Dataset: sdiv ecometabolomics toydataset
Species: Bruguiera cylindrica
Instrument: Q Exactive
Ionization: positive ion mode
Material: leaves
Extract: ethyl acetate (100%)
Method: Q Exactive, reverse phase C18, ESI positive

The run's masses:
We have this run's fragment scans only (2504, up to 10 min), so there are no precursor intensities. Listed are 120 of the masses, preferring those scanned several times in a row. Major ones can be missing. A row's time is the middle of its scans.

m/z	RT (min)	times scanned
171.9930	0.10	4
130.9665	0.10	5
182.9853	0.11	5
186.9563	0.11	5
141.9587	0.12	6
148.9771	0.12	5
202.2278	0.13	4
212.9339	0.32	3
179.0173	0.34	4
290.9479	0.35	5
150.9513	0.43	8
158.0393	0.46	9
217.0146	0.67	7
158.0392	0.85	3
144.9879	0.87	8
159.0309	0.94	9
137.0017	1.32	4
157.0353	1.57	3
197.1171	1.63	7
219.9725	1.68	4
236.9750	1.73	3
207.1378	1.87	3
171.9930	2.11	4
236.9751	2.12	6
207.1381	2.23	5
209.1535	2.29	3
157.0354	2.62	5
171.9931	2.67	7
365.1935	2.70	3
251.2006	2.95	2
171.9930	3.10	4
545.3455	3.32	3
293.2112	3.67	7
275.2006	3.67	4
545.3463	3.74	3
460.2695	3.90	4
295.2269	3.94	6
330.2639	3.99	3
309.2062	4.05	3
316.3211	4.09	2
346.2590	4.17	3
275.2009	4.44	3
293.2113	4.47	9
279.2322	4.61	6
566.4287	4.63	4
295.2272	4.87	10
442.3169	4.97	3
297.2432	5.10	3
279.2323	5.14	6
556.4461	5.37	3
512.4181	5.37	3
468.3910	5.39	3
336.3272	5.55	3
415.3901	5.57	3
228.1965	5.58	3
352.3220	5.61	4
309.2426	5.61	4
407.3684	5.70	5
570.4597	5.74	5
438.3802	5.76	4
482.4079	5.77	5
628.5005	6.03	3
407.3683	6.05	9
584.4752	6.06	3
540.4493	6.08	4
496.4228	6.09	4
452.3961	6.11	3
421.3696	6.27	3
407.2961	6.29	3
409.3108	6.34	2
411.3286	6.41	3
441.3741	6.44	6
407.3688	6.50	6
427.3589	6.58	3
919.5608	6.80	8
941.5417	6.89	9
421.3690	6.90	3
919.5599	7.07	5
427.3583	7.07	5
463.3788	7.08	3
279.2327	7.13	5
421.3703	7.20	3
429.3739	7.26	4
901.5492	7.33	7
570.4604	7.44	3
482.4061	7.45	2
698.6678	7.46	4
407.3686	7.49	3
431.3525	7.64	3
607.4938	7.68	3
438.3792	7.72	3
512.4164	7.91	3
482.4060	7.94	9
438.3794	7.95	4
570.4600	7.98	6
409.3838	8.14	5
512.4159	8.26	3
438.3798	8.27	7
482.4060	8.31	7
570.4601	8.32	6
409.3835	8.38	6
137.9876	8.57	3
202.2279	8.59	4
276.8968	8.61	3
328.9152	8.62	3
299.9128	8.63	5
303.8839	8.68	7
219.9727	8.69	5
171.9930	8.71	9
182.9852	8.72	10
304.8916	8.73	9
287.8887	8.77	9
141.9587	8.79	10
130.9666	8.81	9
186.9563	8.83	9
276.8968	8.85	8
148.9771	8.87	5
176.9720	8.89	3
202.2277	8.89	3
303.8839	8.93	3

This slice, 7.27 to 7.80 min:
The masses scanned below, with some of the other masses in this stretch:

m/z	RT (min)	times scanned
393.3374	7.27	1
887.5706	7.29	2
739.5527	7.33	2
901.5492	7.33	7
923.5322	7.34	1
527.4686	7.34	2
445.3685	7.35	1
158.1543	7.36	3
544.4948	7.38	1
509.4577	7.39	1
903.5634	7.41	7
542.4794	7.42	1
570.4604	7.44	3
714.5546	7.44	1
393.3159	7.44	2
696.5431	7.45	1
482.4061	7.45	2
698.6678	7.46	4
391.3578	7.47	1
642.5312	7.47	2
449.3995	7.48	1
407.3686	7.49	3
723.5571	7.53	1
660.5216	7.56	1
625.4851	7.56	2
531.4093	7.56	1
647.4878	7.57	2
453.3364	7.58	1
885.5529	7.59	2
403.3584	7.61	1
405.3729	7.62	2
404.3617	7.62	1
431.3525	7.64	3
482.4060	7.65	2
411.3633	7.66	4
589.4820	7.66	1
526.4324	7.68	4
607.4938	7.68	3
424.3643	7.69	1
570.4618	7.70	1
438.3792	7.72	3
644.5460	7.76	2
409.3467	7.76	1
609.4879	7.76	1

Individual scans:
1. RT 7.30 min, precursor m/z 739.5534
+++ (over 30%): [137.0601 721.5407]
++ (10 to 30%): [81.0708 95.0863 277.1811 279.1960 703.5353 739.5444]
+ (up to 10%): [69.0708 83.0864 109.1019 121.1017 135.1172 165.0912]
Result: Ion formula probably C46H75O7+.
Peaks:
- 69.0708: C5H9+
- 81.0708: C6H9+
- 83.0864: C6H11+
- 95.0863: C7H11+
- 109.1019: C8H13+
- 135.1172: C10H15+
- 137.0601: C8H9O2+
- 165.0912: C10H13O2+
- 277.1811: C17H25O3+
- 279.1960: C17H27O3+
- 703.5353: C46H71O5+
- 721.5407: C46H73O6+

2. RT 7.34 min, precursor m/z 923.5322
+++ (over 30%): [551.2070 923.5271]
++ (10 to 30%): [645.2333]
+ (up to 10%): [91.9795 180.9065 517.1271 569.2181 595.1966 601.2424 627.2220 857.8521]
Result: Ion C55H72N4NaO7+, likely [M+Na]+ of C55H72N4O7; structure open. This ion alone may not settle the call.
Peaks:
- 517.1271: C30H22NaO7+
- 595.1966: C34H28N4NaO5+
- 601.2424: C34H34N4NaO5+
- 627.2220: C35H32N4NaO6+
- 923.5271: precursor

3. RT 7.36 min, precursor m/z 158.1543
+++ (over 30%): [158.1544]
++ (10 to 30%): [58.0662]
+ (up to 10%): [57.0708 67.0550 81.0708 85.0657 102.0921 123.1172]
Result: [M+H]+ of C9H19NO, probably 2,2,6,6-Tetramethyl-4-piperidinol, CC1(C)CC(O)CC(C)(C)N1.
Peaks:
- 57.0708: C4H9+
- 58.0662: C3H8N+
- 85.0657: C5H9O+
- 102.0921: C5H12NO+
- 123.1172: C9H15+
- 158.1544: precursor
Chance of each structure for C9H19NO [M+H]+:
- 2,2,6,6-Tetramethyl-4-piperidinol, CC1(C)CC(O)CC(C)(C)N1 0.77
- something else 0.23

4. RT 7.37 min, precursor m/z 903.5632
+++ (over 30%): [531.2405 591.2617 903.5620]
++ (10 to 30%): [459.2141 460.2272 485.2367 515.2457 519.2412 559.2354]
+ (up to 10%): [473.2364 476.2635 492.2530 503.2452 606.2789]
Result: Ion C55H75N4O7+, likely [M+H]+ of C55H74N4O7; structure open.
Peaks:
- 476.2635: C26H38NO7+
- 559.2354: C34H31N4O4+
- 591.2617: C35H35N4O5+
- 903.5620: precursor

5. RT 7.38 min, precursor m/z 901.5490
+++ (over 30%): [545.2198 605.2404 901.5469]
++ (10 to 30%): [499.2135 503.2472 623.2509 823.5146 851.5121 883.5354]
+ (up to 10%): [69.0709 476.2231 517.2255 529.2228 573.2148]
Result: Appears at about the same time as scan 2, and the two masses fit one molecule, C55H72N4O7, as [M+Na]+ there and [M+H]+ here. So this ion is probably C55H73N4O7+.
Peaks:
- 69.0709: C5H9+
- 476.2231: C32H30NO3+
- 545.2198: C33H29N4O4+
- 573.2148: C34H29N4O5+
- 605.2404: C35H33N4O6+
- 623.2509: C35H35N4O7+
- 851.5121: C54H67N4O5+
- 883.5354: C55H71N4O6+
- 901.5469: precursor

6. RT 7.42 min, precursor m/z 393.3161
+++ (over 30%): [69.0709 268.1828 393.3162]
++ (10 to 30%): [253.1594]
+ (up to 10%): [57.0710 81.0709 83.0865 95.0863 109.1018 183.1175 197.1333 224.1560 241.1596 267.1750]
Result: Tentatively Ergosta-4,6,8(14),22-tetraen-3-one, CC(C)C(C)C=CC(C)C1CCC2=C3C=CC4=CC(=O)CCC4(C)C3CCC21C (C28H40O, [M+H]+).
Peaks:
- 57.0710: C4H9+
- 69.0709: C5H9+
- 81.0709: C6H9+
- 83.0865: C6H11+
- 95.0863: C7H11+
- 109.1018: C8H13+
- 183.1175: C14H15+
- 197.1333: C15H17+
- 241.1596: C17H21O+
- 253.1594: C18H21O+
- 267.1750: C19H23O+
- 268.1828: C19H24O+•
- 393.3162: precursor
Chance of each structure for C28H40O [M+H]+:
- Ergosta-4,6,8(14),22-tetraen-3-one, CC(C)C(C)C=CC(C)C1CCC2=C3C=CC4=CC(=O)CCC4(C)C3CCC21C 0.68
- something else 0.32

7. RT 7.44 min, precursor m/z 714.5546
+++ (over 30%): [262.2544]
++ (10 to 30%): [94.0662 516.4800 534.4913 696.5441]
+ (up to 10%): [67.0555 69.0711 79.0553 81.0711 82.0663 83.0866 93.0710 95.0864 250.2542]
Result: A weak lead: HexCer 34:2;O3, C40H75NO9, [M+H]+.
Peaks:
- 69.0711: C5H9+
- 79.0553: C6H7+
- 81.0711: C6H9+
- 82.0663: C5H8N+
- 83.0866: C6H11+
- 93.0710: C7H9+
- 94.0662: C6H8N+
- 95.0864: C7H11+
- 250.2542: C17H32N+
- 262.2544: C18H32N+
- 516.4800: C34H62NO2+
- 534.4913: C34H64NO3+
- 696.5441: C40H74NO8+

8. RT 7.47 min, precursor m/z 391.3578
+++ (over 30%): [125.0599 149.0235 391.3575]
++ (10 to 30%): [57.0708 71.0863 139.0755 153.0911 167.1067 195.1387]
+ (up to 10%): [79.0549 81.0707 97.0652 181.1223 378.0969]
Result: Ion formula probably C26H47O2+. This scan alone may not settle the call.
Peaks:
- 57.0708: C4H9+
- 71.0863: C5H11+
- 79.0549: C6H7+
- 81.0707: C6H9+
- 97.0652: C6H9O+
- 125.0599: C7H9O2+
- 139.0755: C8H11O2+
- 153.0911: C9H13O2+
- 167.1067: C10H15O2+
- 181.1223: C11H17O2+
- 195.1387: C12H19O2+
- 391.3575: precursor

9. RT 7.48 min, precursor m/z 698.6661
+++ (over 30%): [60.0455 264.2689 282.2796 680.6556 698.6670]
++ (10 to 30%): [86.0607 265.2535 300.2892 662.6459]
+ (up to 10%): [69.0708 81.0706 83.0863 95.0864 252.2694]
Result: Ion C43H88NO5+, likely [M+H]+ of C43H87NO5; structure open.
Peaks:
- 60.0455: C2H6NO+
- 69.0708: C5H9+
- 81.0706: C6H9+
- 83.0863: C6H11+
- 86.0607: C4H8NO+
- 95.0864: C7H11+
- 252.2694: C17H34N+
- 264.2689: C18H34N+
- 265.2535: C18H33O+
- 282.2796: C18H36NO+
- 662.6459: C43H84NO3+
- 680.6556: C43H86NO4+
- 698.6670: precursor

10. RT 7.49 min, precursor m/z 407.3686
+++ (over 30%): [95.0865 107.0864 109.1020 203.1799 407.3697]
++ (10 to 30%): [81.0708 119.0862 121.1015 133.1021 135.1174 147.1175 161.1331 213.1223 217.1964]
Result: Ion formula C30H47+; adduct and structure open. This scan alone may not settle the call.
Peaks:
- 81.0708: C6H9+
- 95.0865: C7H11+
- 107.0864: C8H11+
- 109.1020: C8H13+
- 119.0862: C9H11+
- 133.1021: C10H13+
- 135.1174: C10H15+
- 147.1175: C11H15+
- 161.1331: C12H17+
- 203.1799: C15H23+
- 217.1964: C16H25+
- 407.3697: precursor

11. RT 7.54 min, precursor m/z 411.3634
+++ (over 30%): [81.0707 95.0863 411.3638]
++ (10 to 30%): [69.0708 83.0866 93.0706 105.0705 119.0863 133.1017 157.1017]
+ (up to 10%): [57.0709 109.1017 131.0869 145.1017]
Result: Ion formula C29H47O+; adduct and structure open.
Peaks:
- 57.0709: C4H9+
- 69.0708: C5H9+
- 81.0707: C6H9+
- 83.0866: C6H11+
- 93.0706: C7H9+
- 95.0863: C7H11+
- 105.0705: C8H9+
- 109.1017: C8H13+
- 119.0863: C9H11+
- 131.0869: C10H11+
- 133.1017: C10H13+
- 145.1017: C11H13+
- 157.1017: C12H13+
- 411.3638: precursor

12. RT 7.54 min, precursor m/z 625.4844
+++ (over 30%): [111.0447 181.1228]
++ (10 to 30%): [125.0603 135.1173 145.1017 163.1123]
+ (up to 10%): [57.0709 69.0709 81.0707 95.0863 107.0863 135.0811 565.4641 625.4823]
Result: Ion C40H65O5+, likely [M+H]+ of C40H64O5; structure open.
Peaks:
- 57.0709: C4H9+
- 69.0709: C5H9+
- 81.0707: C6H9+
- 95.0863: C7H11+
- 107.0863: C8H11+
- 111.0447: C6H7O2+
- 125.0603: C7H9O2+
- 135.0811: C9H11O+
- 135.1173: C10H15+
- 145.1017: C11H13+
- 163.1123: C11H15O+
- 181.1228: C11H17O2+
- 565.4641: C38H61O3+
- 625.4823: precursor

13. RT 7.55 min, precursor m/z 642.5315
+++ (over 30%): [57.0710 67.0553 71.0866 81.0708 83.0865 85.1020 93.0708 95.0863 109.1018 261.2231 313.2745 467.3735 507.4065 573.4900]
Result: Formula candidates: C37H72NO7+ 0.86. If C37H72NO7+: fragments: 467.3735 C28H51O5+, 313.2745 C19H37O3+, 261.2231 C18H29O+, 109.1018 C8H13+, 95.0863 C7H11+, 93.0708 C7H9+, 85.1020 C6H13+, 83.0865 C6H11+, 81.0708 C6H9+, 71.0866 C5H11+, 67.0553 C5H7+, 57.0710 C4H9+. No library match.

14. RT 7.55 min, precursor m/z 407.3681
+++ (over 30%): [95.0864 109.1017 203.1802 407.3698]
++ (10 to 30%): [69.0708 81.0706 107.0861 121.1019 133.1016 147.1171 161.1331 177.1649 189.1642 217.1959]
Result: Ion formula C30H47+; adduct and structure open.
Peaks:
- 69.0708: C5H9+
- 81.0706: C6H9+
- 95.0864: C7H11+
- 107.0861: C8H11+
- 109.1017: C8H13+
- 133.1016: C10H13+
- 147.1171: C11H15+
- 161.1331: C12H17+
- 177.1649: C13H21+
- 189.1642: C14H21+
- 203.1802: C15H23+
- 217.1959: C16H25+
- 407.3698: precursor
Chance of each structure for C30H50O2 [M+H-2H2O]+:
- Betulin, C=C(C)C1CCC2(CO)CCC3(C)C(CCC4C5(C)CCC(O)C(C)(C)C5CCC43C)C12 0.06
- Faradiol, CC1=CCC2(C)C(O)CC3(C)C(CCC4C5(C)CCC(O)C(C)(C)C5CCC43C)C2C1C 0.04
- something else 0.90

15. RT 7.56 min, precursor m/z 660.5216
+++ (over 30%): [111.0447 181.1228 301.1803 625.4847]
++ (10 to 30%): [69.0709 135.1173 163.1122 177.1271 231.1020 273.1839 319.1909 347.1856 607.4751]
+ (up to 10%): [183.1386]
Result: Ion formula probably C40H70NO6+.
Peaks:
- 69.0709: C5H9+
- 111.0447: C6H7O2+
- 135.1173: C10H15+
- 163.1122: C11H15O+
- 177.1271: C12H17O+
- 181.1228: C11H17O2+
- 183.1386: C11H19O2+
- 231.1020: C14H15O3+
- 301.1803: C19H25O3+
- 319.1909: C19H27O4+
- 347.1856: C20H27O5+
- 607.4751: C40H63O4+
- 625.4847: C40H65O5+
Chance of each structure for C40H66O6 [M+NH4]+:
- Cc1c(C)c2c(c(C)c1OCC(=O)CC(CCC(=O)C(C)C)C(=O)O)CCC(C)(CCCC(C)CCCC(C)CCCC(C)C)O2 0.11
- something else 0.89

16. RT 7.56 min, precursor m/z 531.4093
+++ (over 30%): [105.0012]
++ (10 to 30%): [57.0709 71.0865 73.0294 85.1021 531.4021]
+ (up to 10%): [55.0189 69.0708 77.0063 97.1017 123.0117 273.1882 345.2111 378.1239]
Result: Likely CCCCCCCCCCCCOC(=O)CCSCCC(=O)OCCCCCCC(O)CCCCC or a close isomer (C30H58O5S, [M+H]+).
Peaks:
- 57.0709: C4H9+
- 69.0708: C5H9+
- 71.0865: C5H11+
- 73.0294: C3H5O2+
- 77.0063: C2H5OS+
- 85.1021: C6H13+
- 105.0012: C3H5O2S+
- 345.2111: C18H33O4S+

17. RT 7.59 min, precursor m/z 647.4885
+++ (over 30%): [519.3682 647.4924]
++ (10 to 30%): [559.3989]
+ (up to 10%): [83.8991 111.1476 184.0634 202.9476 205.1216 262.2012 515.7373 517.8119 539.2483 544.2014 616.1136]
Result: Ion formula probably C37H68NaO7+. This scan alone may not settle the call.
Peaks:
- 205.1216: C11H18NaO2+
- 519.3682: C29H52NaO6+
- 559.3989: C32H56NaO6+
- 647.4924: precursor
Chance of each structure for C37H68O7 [M+Na]+:
- Squamoxinone, CCCCCCCCCCCCC(O)C1CCC(C(O)CCCCCC(O)CCCCCCC2CC(CC(C)=O)C(=O)O2)O1 0.07
- Dihydrobullatacin, CCCCCCCCCCC(O)C1CCC(C2CCC(C(O)CCCCCCCCCCC(O)CC3CC(C)OC3=O)O2)O1 0.04
- CCCCCCCCCCCCCCC(O)C1CCC(C(O)CCCCC(O)CCCCCC2CC(CC(C)=O)C(=O)O2)O1 0.03
- CCCCCCCCCCC(O)C1CCC(C2CCC(C(O)CCCCCCCCCCC3CC(CC(C)O)C(=O)O3)O2)O1 0.03
- something else 0.83

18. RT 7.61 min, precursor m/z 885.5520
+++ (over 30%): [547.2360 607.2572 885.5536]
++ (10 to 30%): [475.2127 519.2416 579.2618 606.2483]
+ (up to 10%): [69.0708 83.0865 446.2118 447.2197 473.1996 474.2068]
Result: Tentatively Pheophytin-b, C=Cc1c(C)c2cc3nc(c4c5[nH]c(cc6nc(cc1[nH]2)C(C=O)=C6CC)c(C)c5C(=O)C4C(=O)OC)C(CCC(=O)OCC=C(C)CCCC(C)CCCC(C)CCCC(C)C)C3C or a related isomer (C55H72N4O6, [M+H]+).
Peaks:
- 519.2416: C32H31N4O3+
- 547.2360: C33H31N4O4+
- 579.2618: C34H35N4O5+
- 606.2483: C35H34N4O6+•
- 607.2572: C35H35N4O6+
- 885.5536: precursor

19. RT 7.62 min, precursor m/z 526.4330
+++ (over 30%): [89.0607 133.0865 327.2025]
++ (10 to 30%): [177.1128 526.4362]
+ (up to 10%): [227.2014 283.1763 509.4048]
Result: Ion C27H60NO8+, likely [M+NH4]+ of C27H56O8; structure open. Likely class: Organooxygen compounds.
Peaks:
- 227.2014: C14H27O2+
- 327.2025: C14H31O8+
- 509.4048: C27H57O8+
- 526.4362: precursor
Chance of each structure for C27H56O8 [M+NH4]+:
- CCCCCCCCCCCCCOCCOCCOCCOCCOCCOCCOCCO 0.19
- CCCCCCCCCCCC(C)OCCOCCOCCOCCOCCOCCOCCO (in silico) 0.10
- something else 0.71

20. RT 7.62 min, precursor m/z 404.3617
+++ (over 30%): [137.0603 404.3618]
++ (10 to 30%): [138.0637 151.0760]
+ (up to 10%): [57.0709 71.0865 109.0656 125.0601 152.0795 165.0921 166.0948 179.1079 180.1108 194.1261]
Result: Ion formula probably C27H47O2+. The selected precursor is its M+1 isotope peak.

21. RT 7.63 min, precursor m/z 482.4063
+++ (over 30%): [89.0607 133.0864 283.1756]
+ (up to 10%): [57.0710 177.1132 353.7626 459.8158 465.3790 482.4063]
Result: Ion C25H56NO7+, likely [M+NH4]+ of C25H52O7; structure open. Likely class: Organooxygen compounds.
Peaks:
- 283.1756: C12H27O7+
- 465.3790: C25H53O7+
- 482.4063: precursor
Chance of each structure for C25H52O7 [M+NH4]+:
- CCCCCCCCCCCCCOCCOCCOCCOCCOCCOCCO 0.28
- CCCCCCCCCCCC(C)OCCOCCOCCOCCOCCOCCO (in silico) 0.06
- something else 0.66

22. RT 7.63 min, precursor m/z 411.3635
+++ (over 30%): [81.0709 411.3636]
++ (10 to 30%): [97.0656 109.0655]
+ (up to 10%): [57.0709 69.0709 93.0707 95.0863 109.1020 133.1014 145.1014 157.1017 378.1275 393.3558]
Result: Ion C29H47O+, likely [M+H]+ of C29H46O; structure open.
Peaks:
- 57.0709: C4H9+
- 69.0709: C5H9+
- 81.0709: C6H9+
- 93.0707: C7H9+
- 95.0863: C7H11+
- 97.0656: C6H9O+
- 109.0655: C7H9O+
- 109.1020: C8H13+
- 133.1014: C10H13+
- 145.1014: C11H13+
- 157.1017: C12H13+
- 411.3636: precursor
Chance of each structure for C29H46O [M+H]+:
- Stigmasta-4,6-dien-3-one, CCC(CCC(C)C1CCC2C3C=CC4=CC(=O)CCC4(C)C3CCC12C)C(C)C 0.20
- 2,4-Methylene cholesterol, C=C1CC2(C)C(=CCC3C2CCC2(C)C(C(C)CCCC(C)C)CCC32)C(=C)C1O 0.13
- CCC1=CC2=CC(=O)CCC2(C)C2CCC3(C)C(C(C)CCCC(C)C)CCC3C12 0.04
- something else 0.63

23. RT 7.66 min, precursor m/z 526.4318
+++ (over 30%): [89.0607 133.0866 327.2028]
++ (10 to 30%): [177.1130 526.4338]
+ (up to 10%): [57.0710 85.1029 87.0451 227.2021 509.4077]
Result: Ion C27H60NO8+, likely [M+NH4]+ of C27H56O8; structure open.
Peaks:
- 327.2028: C14H31O8+
- 509.4077: C27H57O8+
- 526.4338: precursor
Chance of each structure for C27H56O8 [M+NH4]+:
- CCCCCCCCCCCCCOCCOCCOCCOCCOCCOCCOCCO 0.19
- CCCCCCCCCCCC(C)OCCOCCOCCOCCOCCOCCOCCO (in silico) 0.10
- something else 0.71

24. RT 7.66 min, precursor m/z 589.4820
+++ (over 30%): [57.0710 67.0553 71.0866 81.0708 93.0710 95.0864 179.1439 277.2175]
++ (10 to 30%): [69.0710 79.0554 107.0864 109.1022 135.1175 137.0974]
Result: Formula candidates: C37H65O5+ 0.76. If C37H65O5+: fragments: 277.2175 C18H29O2+, 179.1439 C12H19O+, 137.0974 C9H13O+, 135.1175 C10H15+, 109.1022 C8H13+, 107.0864 C8H11+, 95.0864 C7H11+, 93.0710 C7H9+, 81.0708 C6H9+, 79.0554 C6H7+, 71.0866 C5H11+, 69.0710 C5H9+, 67.0553 C5H7+, 57.0710 C4H9+. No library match.

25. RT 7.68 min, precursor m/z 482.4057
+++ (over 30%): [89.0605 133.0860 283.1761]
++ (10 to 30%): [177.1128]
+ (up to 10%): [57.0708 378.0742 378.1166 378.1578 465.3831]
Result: Ion C25H56NO7+, likely [M+NH4]+ of C25H52O7; structure open.
Peaks:
- 283.1761: C12H27O7+
- 465.3831: C25H53O7+
Chance of each structure for C25H52O7 [M+NH4]+:
- CCCCCCCCCCCCCOCCOCCOCCOCCOCCOCCO 0.28
- CCCCCCCCCCCC(C)OCCOCCOCCOCCOCCOCCO (in silico) 0.06
- something else 0.66

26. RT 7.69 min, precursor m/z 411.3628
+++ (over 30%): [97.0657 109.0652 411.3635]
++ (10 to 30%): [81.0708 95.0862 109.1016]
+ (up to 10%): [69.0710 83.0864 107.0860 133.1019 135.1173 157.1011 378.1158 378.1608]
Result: Ion formula probably C29H47O+.
Peaks:
- 69.0710: C5H9+
- 81.0708: C6H9+
- 83.0864: C6H11+
- 95.0862: C7H11+
- 97.0657: C6H9O+
- 107.0860: C8H11+
- 109.0652: C7H9O+
- 109.1016: C8H13+
- 133.1019: C10H13+
- 135.1173: C10H15+
- 157.1011: C12H13+
- 411.3635: precursor
Chance of each structure for C29H46O [M+H]+:
- Stigmasta-4,22-dien-3-one, CCC(C=CC(C)C1CCC2C3CCC4=CC(=O)CCC4(C)C3CCC12C)C(C)C 0.19
- C=C(CCC(C)C1CCC2C3CCC4=CC(=O)CCC4(C)C3CCC12C)C(C)(C)C 0.05
- C=C(CCC(C)C1CCC2C3CCC4=CC(=O)CCC4(C)C3CCC12C)C(C)CC 0.04
- something else 0.72

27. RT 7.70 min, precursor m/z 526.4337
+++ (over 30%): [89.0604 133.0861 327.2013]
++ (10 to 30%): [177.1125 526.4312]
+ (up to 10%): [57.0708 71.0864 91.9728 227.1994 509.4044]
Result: Ion C27H60NO8+, likely [M+NH4]+ of C27H56O8; structure open. Likely class: Organooxygen compounds.
Peaks:
- 327.2013: C14H31O8+
- 509.4044: C27H57O8+
- 526.4312: precursor
Chance of each structure for C27H56O8 [M+NH4]+:
- CCCCCCCCCCCCCOCCOCCOCCOCCOCCOCCOCCO 0.19
- CCCCCCCCCCCC(C)OCCOCCOCCOCCOCCOCCOCCO (in silico) 0.10
- something else 0.71

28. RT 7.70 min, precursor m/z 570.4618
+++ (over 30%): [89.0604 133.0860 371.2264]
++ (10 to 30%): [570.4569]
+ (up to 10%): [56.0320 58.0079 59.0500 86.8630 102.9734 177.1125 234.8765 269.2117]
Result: Ion C29H64NO9+, likely [M+NH4]+ of C29H60O9; structure open. Likely class: Organooxygen compounds.
Peaks:
- 89.0604: C4H9O2+
- 133.0860: C6H13O3+
- 177.1125: C8H17O4+
- 269.2117: C16H29O3+
- 570.4569: precursor
Chance of each structure for C29H60O9 [M+NH4]+:
- CCCCCCCCCCCC(C)OCCOCCOCCOCCOCCOCCOCCOCCO 0.26
- CCCCCCCCCCCCCOCCOCCOCCOCCOCCOCCOCCOCCO 0.14
- CCCCCCCCCCC(CC)OCCOCCOCCOCCOCCOCCOCCOCCO (in silico) 0.04
- CCCCCCC(CCCCCC)OCCOCCOCCOCCOCCOCCOCCOCCO (in silico) 0.03
- something else 0.53

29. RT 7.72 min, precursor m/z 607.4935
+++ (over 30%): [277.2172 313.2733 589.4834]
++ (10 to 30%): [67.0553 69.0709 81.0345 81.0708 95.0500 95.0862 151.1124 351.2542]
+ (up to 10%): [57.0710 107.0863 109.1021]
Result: Ion formula probably C37H67O6+.
Peaks:
- 57.0710: C4H9+
- 67.0553: C5H7+
- 69.0709: C5H9+
- 81.0345: C5H5O+
- 81.0708: C6H9+
- 95.0500: C6H7O+
- 95.0862: C7H11+
- 107.0863: C8H11+
- 109.1021: C8H13+
- 151.1124: C10H15O+
- 277.2172: C18H29O2+
- 313.2733: C19H37O3+
- 351.2542: C21H35O4+
- 589.4834: C37H65O5+

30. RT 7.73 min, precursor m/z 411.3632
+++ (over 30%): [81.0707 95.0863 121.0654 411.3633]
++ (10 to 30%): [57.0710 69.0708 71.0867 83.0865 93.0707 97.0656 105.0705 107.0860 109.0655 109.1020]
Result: Ion formula C29H47O+; adduct and structure open.
Peaks:
- 57.0710: C4H9+
- 69.0708: C5H9+
- 71.0867: C5H11+
- 81.0707: C6H9+
- 83.0865: C6H11+
- 93.0707: C7H9+
- 95.0863: C7H11+
- 97.0656: C6H9O+
- 105.0705: C8H9+
- 107.0860: C8H11+
- 109.0655: C7H9O+
- 109.1020: C8H13+
- 121.0654: C8H9O+
- 411.3633: precursor
Chance of each structure for C29H46O [M+H]+:
- CCC(CCC(C)C1CCC2C3CC=C4CC(=O)C=CC4(C)C3CCC12C)C(C)C 0.12
- something else 0.88

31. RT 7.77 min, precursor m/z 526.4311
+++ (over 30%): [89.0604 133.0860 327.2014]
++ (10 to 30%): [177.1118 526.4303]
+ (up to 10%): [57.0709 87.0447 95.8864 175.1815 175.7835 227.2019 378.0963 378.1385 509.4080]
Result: Ion C27H60NO8+, likely [M+NH4]+ of C27H56O8; structure open. Likely class: Organooxygen compounds.
Peaks:
- 327.2014: C14H31O8+
- 526.4303: precursor
Chance of each structure for C27H56O8 [M+NH4]+:
- CCCCCCCCCCCCCOCCOCCOCCOCCOCCOCCOCCO 0.19
- CCCCCCCCCCCC(C)OCCOCCOCCOCCOCCOCCOCCO (in silico) 0.10
- something else 0.71

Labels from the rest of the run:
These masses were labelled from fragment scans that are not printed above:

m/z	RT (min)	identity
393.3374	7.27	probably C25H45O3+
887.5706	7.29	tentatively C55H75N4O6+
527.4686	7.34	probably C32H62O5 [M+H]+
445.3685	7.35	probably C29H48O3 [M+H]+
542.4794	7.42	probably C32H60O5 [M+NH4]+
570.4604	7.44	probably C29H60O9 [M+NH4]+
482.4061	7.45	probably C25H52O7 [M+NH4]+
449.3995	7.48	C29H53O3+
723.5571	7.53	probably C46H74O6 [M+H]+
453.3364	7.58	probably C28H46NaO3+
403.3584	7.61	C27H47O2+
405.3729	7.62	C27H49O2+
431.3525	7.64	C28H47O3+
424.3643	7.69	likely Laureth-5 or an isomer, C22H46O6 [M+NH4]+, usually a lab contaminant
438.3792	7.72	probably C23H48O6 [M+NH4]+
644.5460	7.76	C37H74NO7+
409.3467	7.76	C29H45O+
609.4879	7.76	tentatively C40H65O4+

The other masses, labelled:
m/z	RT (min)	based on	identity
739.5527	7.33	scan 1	tentatively C46H75O7+
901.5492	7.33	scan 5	probably C55H72N4O7 [M+H]+
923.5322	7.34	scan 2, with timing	probably [M+Na]+ of the molecule that gives 901.5492 (C55H72N4O7)
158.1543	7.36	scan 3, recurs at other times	likely 2,2,6,6-Tetramethyl-4-piperidinol, C9H19NO [M+H]+, usually a lab contaminant (perhaps background, or a peak's tail)
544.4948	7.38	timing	probably [M+NH4]+ of the molecule that gives 527.4686 (C32H62O5)
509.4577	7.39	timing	probably [M+H-H2O]+ of the molecule that gives 527.4686 (C32H62O5)
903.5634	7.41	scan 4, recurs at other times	probably C55H74N4O7 [M+H]+ (perhaps background, or a peak's tail)
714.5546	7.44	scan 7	tentatively HexCer 34:2;O3, C40H75NO9 [M+H]+
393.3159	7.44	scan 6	tentatively Ergosta-4,6,8(14),22-tetraen-3-one, C28H40O [M+H]+
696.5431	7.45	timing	probably [M+H-H2O]+ of the molecule that gives 714.5546 (tentatively HexCer 34:2;O3)
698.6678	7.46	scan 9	probably C43H87NO5 [M+H]+
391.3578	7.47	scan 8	tentatively C26H47O2+
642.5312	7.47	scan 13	unknown
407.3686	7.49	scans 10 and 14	probably C30H47+
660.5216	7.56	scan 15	tentatively C40H70NO6+
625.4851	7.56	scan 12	probably C40H64O5 [M+H]+
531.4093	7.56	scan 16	likely CCCCCCCCCCCCOC(=O)CCSCCC(=O)OCCCCCCC(O)CCCCC or an isomer, C30H58O5S [M+H]+, usually a lab contaminant
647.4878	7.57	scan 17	tentatively C37H68NaO7+
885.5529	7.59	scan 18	tentatively Pheophytin-b or an isomer, C55H72N4O6 [M+H]+
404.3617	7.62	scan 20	perhaps an isotope peak of C27H47O2+
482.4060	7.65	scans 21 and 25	probably C25H52O7 [M+NH4]+
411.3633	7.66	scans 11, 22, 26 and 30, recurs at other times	probably C29H46O [M+H]+ (perhaps background, or a peak's tail)
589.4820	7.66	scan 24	unknown
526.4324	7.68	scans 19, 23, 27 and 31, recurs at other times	probably C27H56O8 [M+NH4]+ (perhaps background, or a peak's tail)
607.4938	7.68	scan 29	tentatively C37H67O6+
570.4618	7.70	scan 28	probably C29H60O9 [M+NH4]+

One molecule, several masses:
- At 7.33 min, 2 masses probably come from one molecule, C55H72N4O7: 901.5492 [M+H]+ and 923.5322 [M+Na]+.
- At 7.34 min, 3 masses probably come from one molecule, C32H62O5: 527.4686 [M+H]+, 544.4948 [M+NH4]+ and 509.4577 [M+H-H2O]+.
- At 7.44 min, 2 masses probably come from one molecule, tentatively HexCer 34:2;O3 (C40H75NO9): 714.5546 [M+H]+ and 696.5431 [M+H-H2O]+.